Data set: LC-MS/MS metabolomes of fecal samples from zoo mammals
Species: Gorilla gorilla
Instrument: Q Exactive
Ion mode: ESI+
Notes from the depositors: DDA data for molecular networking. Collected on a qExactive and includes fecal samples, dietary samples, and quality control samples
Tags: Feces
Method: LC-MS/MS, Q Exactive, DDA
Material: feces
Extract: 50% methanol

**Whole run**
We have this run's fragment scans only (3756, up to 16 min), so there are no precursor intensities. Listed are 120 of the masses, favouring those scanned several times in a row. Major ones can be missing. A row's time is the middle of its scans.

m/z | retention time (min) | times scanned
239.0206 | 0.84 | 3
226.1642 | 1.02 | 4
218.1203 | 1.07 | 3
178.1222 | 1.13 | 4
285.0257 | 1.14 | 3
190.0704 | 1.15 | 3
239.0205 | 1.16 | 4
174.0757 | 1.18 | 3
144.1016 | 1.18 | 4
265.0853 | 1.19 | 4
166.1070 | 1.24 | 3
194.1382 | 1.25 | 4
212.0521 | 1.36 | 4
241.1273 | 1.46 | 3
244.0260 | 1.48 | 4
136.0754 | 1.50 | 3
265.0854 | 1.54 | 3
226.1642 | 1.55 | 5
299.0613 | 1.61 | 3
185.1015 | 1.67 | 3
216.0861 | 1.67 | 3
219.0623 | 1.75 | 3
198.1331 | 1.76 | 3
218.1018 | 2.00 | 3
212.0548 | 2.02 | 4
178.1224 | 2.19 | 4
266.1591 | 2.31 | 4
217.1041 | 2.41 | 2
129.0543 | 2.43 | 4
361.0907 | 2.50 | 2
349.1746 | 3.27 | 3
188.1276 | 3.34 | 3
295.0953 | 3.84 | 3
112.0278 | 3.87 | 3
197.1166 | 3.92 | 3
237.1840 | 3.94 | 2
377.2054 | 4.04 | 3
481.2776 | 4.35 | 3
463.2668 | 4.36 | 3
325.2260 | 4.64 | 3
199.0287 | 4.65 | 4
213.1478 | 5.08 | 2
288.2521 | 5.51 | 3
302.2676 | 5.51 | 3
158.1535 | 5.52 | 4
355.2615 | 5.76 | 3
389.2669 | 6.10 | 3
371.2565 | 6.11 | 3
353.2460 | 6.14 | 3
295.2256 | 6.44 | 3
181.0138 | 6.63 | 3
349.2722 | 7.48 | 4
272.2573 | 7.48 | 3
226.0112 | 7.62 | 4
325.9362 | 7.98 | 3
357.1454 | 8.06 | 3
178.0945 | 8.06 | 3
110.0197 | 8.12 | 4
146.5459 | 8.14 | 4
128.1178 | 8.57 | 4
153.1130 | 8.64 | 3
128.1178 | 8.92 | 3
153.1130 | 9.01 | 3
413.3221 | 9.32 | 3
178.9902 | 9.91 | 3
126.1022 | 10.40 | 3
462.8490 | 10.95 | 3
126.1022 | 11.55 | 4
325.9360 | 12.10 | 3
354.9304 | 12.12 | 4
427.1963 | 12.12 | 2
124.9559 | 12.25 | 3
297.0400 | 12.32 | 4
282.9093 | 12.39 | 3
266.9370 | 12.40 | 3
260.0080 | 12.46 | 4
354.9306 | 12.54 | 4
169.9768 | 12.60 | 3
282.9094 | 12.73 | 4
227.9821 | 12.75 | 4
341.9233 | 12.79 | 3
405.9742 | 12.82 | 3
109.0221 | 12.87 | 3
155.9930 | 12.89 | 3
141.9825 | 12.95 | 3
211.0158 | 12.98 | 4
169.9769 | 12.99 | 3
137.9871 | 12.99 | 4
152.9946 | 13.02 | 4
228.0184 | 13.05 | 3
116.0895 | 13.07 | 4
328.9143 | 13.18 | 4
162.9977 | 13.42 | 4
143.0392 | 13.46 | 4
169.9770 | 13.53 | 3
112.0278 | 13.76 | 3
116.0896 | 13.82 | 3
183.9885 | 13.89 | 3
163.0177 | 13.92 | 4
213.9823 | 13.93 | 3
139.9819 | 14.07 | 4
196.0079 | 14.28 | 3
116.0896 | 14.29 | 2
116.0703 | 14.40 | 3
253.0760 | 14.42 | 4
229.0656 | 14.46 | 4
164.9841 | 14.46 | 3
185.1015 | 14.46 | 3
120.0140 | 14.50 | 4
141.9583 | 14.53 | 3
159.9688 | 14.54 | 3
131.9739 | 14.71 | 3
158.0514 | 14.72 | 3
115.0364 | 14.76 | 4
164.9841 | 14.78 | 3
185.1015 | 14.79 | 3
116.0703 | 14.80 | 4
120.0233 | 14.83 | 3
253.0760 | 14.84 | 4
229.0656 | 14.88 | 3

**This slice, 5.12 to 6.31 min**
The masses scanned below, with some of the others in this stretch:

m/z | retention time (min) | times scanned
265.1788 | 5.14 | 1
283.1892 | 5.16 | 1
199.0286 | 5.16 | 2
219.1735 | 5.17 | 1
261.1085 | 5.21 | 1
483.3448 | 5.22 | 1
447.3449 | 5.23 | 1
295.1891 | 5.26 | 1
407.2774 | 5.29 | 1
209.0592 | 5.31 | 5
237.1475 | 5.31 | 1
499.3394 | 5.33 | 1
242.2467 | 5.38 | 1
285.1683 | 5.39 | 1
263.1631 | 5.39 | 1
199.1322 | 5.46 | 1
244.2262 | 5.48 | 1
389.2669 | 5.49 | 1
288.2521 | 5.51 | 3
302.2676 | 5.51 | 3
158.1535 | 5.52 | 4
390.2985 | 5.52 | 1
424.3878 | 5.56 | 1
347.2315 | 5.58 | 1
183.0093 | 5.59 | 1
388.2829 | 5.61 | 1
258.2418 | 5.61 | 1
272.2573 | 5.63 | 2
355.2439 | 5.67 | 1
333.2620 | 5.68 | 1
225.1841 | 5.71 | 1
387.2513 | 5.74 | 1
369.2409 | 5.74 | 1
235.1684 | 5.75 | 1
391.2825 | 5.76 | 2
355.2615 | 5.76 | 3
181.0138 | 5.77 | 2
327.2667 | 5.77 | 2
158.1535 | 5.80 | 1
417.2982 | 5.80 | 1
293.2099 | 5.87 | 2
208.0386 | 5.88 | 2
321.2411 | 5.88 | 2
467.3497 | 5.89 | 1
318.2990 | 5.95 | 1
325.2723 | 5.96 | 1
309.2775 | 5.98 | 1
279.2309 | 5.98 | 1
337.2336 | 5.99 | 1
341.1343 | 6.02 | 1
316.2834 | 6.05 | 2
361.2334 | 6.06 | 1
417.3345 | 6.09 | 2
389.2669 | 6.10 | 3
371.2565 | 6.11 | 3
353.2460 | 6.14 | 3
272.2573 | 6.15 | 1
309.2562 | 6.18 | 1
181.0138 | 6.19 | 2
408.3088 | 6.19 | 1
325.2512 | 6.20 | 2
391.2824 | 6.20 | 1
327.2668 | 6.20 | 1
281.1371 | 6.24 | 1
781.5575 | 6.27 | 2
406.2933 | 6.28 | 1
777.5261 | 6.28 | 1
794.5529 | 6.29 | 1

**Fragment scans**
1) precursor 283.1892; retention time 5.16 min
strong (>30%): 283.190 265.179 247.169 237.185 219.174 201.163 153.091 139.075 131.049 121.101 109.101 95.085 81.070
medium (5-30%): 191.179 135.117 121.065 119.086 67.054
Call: Fragment formulas: 201.163 C15H21+, 153.091 C9H13O2+, 139.075 C8H11O2+, 95.085 C7H11+. Ion formula C16H27O4+; adduct and structure open.

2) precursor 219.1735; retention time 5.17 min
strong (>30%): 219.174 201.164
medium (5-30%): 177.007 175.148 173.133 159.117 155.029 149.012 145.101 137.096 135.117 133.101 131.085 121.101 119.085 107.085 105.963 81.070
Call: Assigned product ions: 201.164 C15H21+, 145.101 C11H13+, 135.117 C10H15+, 133.101 C10H13+, 121.101 C9H13+, 119.085 C9H11+. Ion formula C15H23O+; adduct and structure open.

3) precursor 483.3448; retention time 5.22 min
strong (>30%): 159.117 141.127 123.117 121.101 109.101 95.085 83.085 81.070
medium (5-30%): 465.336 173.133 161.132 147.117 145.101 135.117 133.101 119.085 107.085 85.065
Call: Fragment formulas: 123.117 C9H15+, 109.101 C8H13+. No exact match. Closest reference: enoxolone, CC1(C(=O)O)CCC2(C)CCC3(C)C(=CC(=O)C4C5(C)CCC(O)C(C)(C)C5CCC43C)C2C1 ([M+H-H2O]+ 453.3363), shifted by +30.0106 (+CH2O). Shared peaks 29, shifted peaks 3. Ion formula C31H47O4+. The formula is firmer than the structure.

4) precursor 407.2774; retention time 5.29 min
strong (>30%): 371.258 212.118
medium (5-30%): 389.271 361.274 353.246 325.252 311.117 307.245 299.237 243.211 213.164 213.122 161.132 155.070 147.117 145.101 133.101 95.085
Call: Assigned product ions: 371.258 C24H35O3+, 325.252 C23H33O+. Ion C24H39O5+, likely [M+H]+ of C24H38O5; structure open.
Structure candidates for C24H38O5 [M+H]+, most likely first:
  3alpha,12beta-Dihydroxy-11-oxo-5beta-cholan-24-oic Acid, CC(CCC(=O)O)C1CCC2C3CCC4CC(O)CCC4(C)C3C(=O)C(O)C12C: 0.07
  CC(CCC(=O)O)C1CCC2C3C(O)C(=O)C4CC(O)CCC4(C)C3CCC12C: 0.03
  not listed: 0.90

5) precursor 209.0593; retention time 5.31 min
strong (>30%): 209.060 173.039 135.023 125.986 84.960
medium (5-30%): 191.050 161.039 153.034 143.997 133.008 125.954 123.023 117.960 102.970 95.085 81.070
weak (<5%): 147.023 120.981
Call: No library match. No formula scored well. Neutral losses: 2 H2O to 173.039. By mass alone: 95.085 C7H11+, 81.070 C6H9+.

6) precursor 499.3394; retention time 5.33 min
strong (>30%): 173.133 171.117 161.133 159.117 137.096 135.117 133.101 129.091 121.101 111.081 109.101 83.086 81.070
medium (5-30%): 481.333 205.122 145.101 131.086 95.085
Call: Fragments: 129.091 C7H13O2+, 111.081 C7H11O+. Ion formula C31H47O5+; adduct and structure open. Likely class: Prenol lipids.

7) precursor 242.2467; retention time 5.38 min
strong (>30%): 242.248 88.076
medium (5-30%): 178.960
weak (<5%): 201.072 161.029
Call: Ion C15H32NO+, likely [M+H]+ of C15H31NO; structure open.

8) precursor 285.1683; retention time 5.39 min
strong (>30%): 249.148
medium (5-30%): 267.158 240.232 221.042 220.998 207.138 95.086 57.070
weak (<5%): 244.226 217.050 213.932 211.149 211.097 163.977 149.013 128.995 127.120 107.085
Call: Assigned product ions: 249.148 C15H21O3+, 207.138 C13H19O2+. Ion C15H25O5+, likely [M+H]+ of C15H24O5; structure open.

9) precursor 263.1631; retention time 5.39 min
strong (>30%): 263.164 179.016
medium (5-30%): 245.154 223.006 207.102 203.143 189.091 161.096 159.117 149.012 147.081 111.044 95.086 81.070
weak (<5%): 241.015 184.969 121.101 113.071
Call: Fragments: 207.102 C12H15O3+, 203.143 C14H19O+, 189.091 C12H13O2+, 147.081 C10H11O+. Ion formula probably C16H23O3+.

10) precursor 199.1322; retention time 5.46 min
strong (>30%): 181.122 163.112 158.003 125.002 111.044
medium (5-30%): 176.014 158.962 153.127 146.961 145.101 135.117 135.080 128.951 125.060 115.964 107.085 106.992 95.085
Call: Assigned product ions: 181.122 C11H17O2+, 111.044 C6H7O2+. Ion C11H19O3+, likely [M+H]+ of C11H18O3; structure open.

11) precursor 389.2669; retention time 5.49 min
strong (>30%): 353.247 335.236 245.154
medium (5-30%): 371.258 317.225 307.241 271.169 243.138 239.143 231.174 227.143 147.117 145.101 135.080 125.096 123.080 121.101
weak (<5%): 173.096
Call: Assigned product ions: 353.247 C24H33O2+, 335.236 C24H31O+. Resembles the [M+H]+ spectrum of 3-alpha-7-beta-12-keto (CC(CCC(=O)O)C1CCC2C3C(O)CC4CC(O)CCC4(C)C3CC(=O)C12C, m/z 407.2792); the precursor differs by -H2O. (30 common, 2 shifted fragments) That gives C24H37O4+. Treat the relationship as a lead only.

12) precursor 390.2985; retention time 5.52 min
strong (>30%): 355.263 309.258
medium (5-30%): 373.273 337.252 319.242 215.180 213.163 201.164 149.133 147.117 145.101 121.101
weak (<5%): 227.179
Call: Assigned product ions: 373.273 C24H37O3+, 355.263 C24H35O2+, 337.252 C24H33O+, 309.258 C23H33+, 149.133 C11H17+, 145.101 C11H13+. Ion formula C24H40NO3+; adduct and structure open. Likely class: Steroids and steroid derivatives.
Structure candidates, most likely first:
  CC(CCC(=O)O)C1CCC2C3=CCC4CCCCC4(C)C3CC(=O)C21C as [M+NH4]+ (in silico): 0.07
  CC(CCC(=O)O)C1CCC2C3CCC4CC(N)CCC4(C)C3CC(=O)C12C as [M+H]+ (in silico): 0.03
  not listed: 0.90

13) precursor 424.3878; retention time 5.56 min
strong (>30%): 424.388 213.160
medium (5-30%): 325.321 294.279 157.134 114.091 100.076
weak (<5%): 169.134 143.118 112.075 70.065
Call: Peaks explained: 325.321 C20H41N2O+, 213.160 C11H21N2O2+, 114.091 C6H12NO+, 100.076 C5H10NO+. Ion formula probably C25H50N3O2+.

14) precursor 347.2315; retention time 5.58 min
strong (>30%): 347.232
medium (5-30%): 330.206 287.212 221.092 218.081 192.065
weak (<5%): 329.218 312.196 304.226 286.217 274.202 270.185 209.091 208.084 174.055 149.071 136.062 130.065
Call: Peaks explained: 221.092 C11H13N2O3+, 218.081 C12H12NO3+, 192.065 C10H10NO3+. Ion C20H31N2O3+, likely [M+H]+ of C20H30N2O3; structure open.

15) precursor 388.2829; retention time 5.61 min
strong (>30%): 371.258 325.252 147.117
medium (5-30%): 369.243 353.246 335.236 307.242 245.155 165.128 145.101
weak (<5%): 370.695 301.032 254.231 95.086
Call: Fragments: 371.258 C24H35O3+, 353.246 C24H33O2+, 335.236 C24H31O+, 325.252 C23H33O+, 307.242 C23H31+, 147.117 C11H15+. Ion formula C24H38NO3+; adduct and structure open. Likely class: Steroids and steroid derivatives.
Structure candidates, most likely first:
  3-Oxo-5beta-chola-7,9(11)-dien-24-oic Acid, CC(CCC(=O)O)C1CCC2C3=CCC4CC(=O)CCC4(C)C3=CCC21C as [M+NH4]+: 0.07
  CC(CCC(N)=O)C1CCC2C3CCC4CC(=O)CCC4(C)C3CC(=O)C12C as [M+H]+: 0.06
  CC(CCC(=O)O)C1CCC2C3C=CC4C=CCCC4(C)C3CC(=O)C12C as [M+NH4]+ (in silico): 0.05
  not listed: 0.82

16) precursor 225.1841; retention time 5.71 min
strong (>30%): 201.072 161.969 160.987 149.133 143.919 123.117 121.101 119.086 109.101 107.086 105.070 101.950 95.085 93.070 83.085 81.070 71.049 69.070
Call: Fragments: 95.085 C7H11+, 93.070 C7H9+, 81.070 C6H9+. Ion formula C14H25O2+; adduct and structure open.

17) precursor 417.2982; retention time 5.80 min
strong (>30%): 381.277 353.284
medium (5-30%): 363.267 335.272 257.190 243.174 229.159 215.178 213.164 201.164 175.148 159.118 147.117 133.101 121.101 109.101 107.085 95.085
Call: Fragment formulas: 363.267 C26H35O+, 353.284 C25H37O+, 201.164 C15H21+, 121.101 C9H13+. Ion formula C26H41O4+; adduct and structure open. Likely class: Steroids and steroid derivatives.

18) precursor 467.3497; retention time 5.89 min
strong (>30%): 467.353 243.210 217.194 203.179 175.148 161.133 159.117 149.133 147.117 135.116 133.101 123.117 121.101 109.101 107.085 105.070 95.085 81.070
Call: Fragments: 243.210 C18H27+, 203.179 C15H23+, 161.133 C12H17+, 159.117 C12H15+, 147.117 C11H15+, 123.117 C9H15+. Ion formula C31H47O3+; adduct and structure open.

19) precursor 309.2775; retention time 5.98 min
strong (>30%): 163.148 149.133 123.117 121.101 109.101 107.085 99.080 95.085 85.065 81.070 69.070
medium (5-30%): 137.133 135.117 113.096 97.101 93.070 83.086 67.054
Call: Assigned ions: 95.085 C7H11+, 81.070 C6H9+. Ion formula C20H37O2+; adduct and structure open. Likely class: Fatty Acyls.

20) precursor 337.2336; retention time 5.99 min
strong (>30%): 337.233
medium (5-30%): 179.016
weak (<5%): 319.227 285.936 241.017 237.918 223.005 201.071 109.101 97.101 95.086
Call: Ion formula C18H34NaO4+; adduct and structure open. Another ion of the same compound would help confirm this.

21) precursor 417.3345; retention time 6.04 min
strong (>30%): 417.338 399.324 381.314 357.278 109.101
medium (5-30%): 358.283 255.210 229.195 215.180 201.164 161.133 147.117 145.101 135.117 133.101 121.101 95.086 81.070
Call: Assigned ions: 381.314 C27H41O+, 357.278 C24H37O2+, 109.101 C8H13+, 81.070 C6H9+. Ion formula C27H45O3+; adduct and structure open. Likely class: Steroids and steroid derivatives.
Structure candidates for C27H44O3 [M+H]+, most likely first:
  Secalciferol, C=C1CCC(O)CC1=CC=C1CCCC2(C)C1CCC2C(C)CCC(O)C(C)(C)O: 0.19
  epoxy-7alpha-hydroxycholesterol, CC(CCC1OC1(C)C)C1CCC2C3C(O)C=C4CC(O)CCC4(C)C3CCC12C: 0.06
  Calcitriol, C=C1C(=CC=C2CCCC3(C)C2CCC3C(C)CCCC(C)(C)O)CC(O)CC1O: 0.03
  not listed: 0.72

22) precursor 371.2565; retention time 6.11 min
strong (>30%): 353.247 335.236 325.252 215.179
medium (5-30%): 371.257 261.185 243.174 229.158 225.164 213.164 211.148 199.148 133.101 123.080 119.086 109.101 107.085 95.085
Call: Assigned product ions: 353.247 C24H33O2+, 335.236 C24H31O+, 325.252 C23H33O+, 215.179 C16H23+. Ion formula C24H35O3+; adduct and structure open.

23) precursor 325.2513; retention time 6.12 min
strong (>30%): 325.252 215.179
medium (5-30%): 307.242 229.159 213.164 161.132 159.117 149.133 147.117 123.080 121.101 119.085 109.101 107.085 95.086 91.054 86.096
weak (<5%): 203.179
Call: Fragments: 215.179 C16H23+, 107.085 C8H11+. Ion formula C23H33O+; adduct and structure open.

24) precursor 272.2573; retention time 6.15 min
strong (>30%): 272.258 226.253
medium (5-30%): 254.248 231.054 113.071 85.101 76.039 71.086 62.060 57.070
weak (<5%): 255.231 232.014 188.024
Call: Fragment formulas: 226.253 C15H32N+, 76.039 C2H6NO2+. [M+H]+ of C16H33NO2; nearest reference CCCCCCCCCCCCCCNCC(=O)O, or a close isomer. Chain, branch and double-bond positions are not determined.

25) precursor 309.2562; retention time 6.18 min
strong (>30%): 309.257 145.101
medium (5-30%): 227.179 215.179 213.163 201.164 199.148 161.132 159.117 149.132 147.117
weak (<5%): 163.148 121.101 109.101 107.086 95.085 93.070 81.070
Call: Ion formula C23H33+; adduct and structure open. Possibly formed in the source.

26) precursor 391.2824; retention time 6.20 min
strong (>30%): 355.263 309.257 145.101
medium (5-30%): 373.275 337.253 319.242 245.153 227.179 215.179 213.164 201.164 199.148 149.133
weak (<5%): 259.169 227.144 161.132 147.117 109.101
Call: Neutral losses: H4O2 (two waters) to 355.263. [M+H]+, C24H38O4, CC(CCC(=O)O)C1CCC2C3CCC4CC(O)CCC4(C)C3CC(=O)C12C, 12-Ketolithocholic acid [level 2]

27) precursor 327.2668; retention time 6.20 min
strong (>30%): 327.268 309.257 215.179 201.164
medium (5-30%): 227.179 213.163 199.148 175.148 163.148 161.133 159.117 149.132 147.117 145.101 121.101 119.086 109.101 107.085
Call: Assigned product ions: 309.257 C23H33+, 215.179 C16H23+, 201.164 C15H21+. Ion formula C23H35O+; adduct and structure open. Possibly formed in the source.

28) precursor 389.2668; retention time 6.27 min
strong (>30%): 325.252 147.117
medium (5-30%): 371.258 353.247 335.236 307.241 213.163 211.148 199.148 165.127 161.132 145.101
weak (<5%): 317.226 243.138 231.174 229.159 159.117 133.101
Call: Peaks explained: 353.247 C24H33O2+, 325.252 C23H33O+, 307.241 C23H31+, 147.117 C11H15+. Ion formula C24H37O4+; adduct and structure open. Likely class: Steroids and steroid derivatives.

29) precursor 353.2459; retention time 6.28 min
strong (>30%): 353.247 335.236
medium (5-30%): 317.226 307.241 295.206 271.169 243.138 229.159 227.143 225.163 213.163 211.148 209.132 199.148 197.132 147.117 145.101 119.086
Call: Ion formula C24H33O2+; adduct and structure open. Likely class: Steroids and steroid derivatives. Possibly formed in the source.

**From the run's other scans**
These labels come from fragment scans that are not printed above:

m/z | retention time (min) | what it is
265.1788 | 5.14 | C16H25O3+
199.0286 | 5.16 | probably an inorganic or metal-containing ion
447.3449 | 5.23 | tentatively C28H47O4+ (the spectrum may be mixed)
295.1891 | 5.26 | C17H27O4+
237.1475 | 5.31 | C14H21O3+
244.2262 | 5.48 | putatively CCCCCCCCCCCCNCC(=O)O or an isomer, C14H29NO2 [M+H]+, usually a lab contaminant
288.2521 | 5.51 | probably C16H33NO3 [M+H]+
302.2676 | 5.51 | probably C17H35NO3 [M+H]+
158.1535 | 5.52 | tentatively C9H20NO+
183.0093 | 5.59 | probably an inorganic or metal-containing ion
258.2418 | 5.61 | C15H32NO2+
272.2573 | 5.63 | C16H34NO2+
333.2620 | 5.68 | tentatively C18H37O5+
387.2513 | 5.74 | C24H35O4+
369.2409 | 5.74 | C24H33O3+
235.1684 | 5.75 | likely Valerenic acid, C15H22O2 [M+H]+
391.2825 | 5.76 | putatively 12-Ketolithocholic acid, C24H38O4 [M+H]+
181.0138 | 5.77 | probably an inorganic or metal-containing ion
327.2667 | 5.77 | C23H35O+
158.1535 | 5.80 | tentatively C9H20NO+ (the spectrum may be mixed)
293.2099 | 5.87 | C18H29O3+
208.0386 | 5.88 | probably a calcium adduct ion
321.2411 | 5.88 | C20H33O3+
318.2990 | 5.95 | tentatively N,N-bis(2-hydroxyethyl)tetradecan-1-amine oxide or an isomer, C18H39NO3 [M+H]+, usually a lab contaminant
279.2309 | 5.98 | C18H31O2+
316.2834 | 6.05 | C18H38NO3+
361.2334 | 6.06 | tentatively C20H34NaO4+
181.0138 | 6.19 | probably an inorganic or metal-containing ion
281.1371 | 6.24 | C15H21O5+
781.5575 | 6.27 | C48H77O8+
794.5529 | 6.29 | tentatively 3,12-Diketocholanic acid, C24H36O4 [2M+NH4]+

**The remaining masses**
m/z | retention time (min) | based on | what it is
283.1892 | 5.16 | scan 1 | C16H27O4+
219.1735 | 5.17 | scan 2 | C15H23O+
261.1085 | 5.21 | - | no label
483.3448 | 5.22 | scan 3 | C31H47O4+
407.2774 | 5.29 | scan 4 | probably C24H38O5 [M+H]+
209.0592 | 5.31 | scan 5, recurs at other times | no label (perhaps background, or a peak's tail)
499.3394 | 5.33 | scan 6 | C31H47O5+
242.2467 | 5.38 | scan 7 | probably C15H31NO [M+H]+
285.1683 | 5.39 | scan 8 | probably C15H24O5 [M+H]+
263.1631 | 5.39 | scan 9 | tentatively C16H23O3+
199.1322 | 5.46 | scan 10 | probably C11H18O3 [M+H]+
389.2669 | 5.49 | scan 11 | C24H37O4+
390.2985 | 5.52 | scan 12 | C24H40NO3+
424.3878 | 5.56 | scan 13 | tentatively C25H50N3O2+
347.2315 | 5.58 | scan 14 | probably C20H30N2O3 [M+H]+
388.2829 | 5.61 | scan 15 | C24H38NO3+
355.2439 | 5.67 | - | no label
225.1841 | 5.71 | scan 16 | C14H25O2+
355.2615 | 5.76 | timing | probably [M+H-2H2O]+ of the molecule that gives 391.2825 (putatively 12-Ketolithocholic acid)
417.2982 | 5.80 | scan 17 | C26H41O4+
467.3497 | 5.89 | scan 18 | C31H47O3+
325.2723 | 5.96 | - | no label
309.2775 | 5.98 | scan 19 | C20H37O2+
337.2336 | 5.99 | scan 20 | probably C18H34NaO4+
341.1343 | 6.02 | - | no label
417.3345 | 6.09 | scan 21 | C27H45O3+
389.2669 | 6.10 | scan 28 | C24H37O4+
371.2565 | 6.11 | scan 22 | C24H35O3+
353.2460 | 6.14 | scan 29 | C24H33O2+
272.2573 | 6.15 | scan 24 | tentatively CCCCCCCCCCCCCCNCC(=O)O or an isomer, C16H33NO2 [M+H]+
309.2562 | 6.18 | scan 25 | probably C23H33+
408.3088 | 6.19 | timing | probably [M+NH4]+ of the molecule that gives 391.2824 (putatively 12-Ketolithocholic acid)
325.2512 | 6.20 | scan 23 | C23H33O+
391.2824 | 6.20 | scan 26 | putatively 12-Ketolithocholic acid, C24H38O4 [M+H]+
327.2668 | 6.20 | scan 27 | C23H35O+
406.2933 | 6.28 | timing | probably [M+NH4]+ of the molecule that gives 794.5529 (tentatively 3,12-Diketocholanic acid)
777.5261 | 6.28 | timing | probably [2M+H]+ of the molecule that gives 794.5529 (tentatively 3,12-Diketocholanic acid)

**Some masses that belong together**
- At 5.76 min, 2 masses probably come from one molecule, putatively 12-Ketolithocholic acid (C24H38O4): 391.2825 [M+H]+ and 355.2615 [M+H-2H2O]+.
- At 6.20 min, 2 masses probably come from one molecule, putatively 12-Ketolithocholic acid (C24H38O4): 391.2824 [M+H]+ and 408.3088 [M+NH4]+.
- At 6.29 min, 3 masses probably come from one molecule, tentatively 3,12-Diketocholanic acid (C24H36O4): 794.5529 [2M+NH4]+, 406.2933 [M+NH4]+ and 777.5261 [2M+H]+.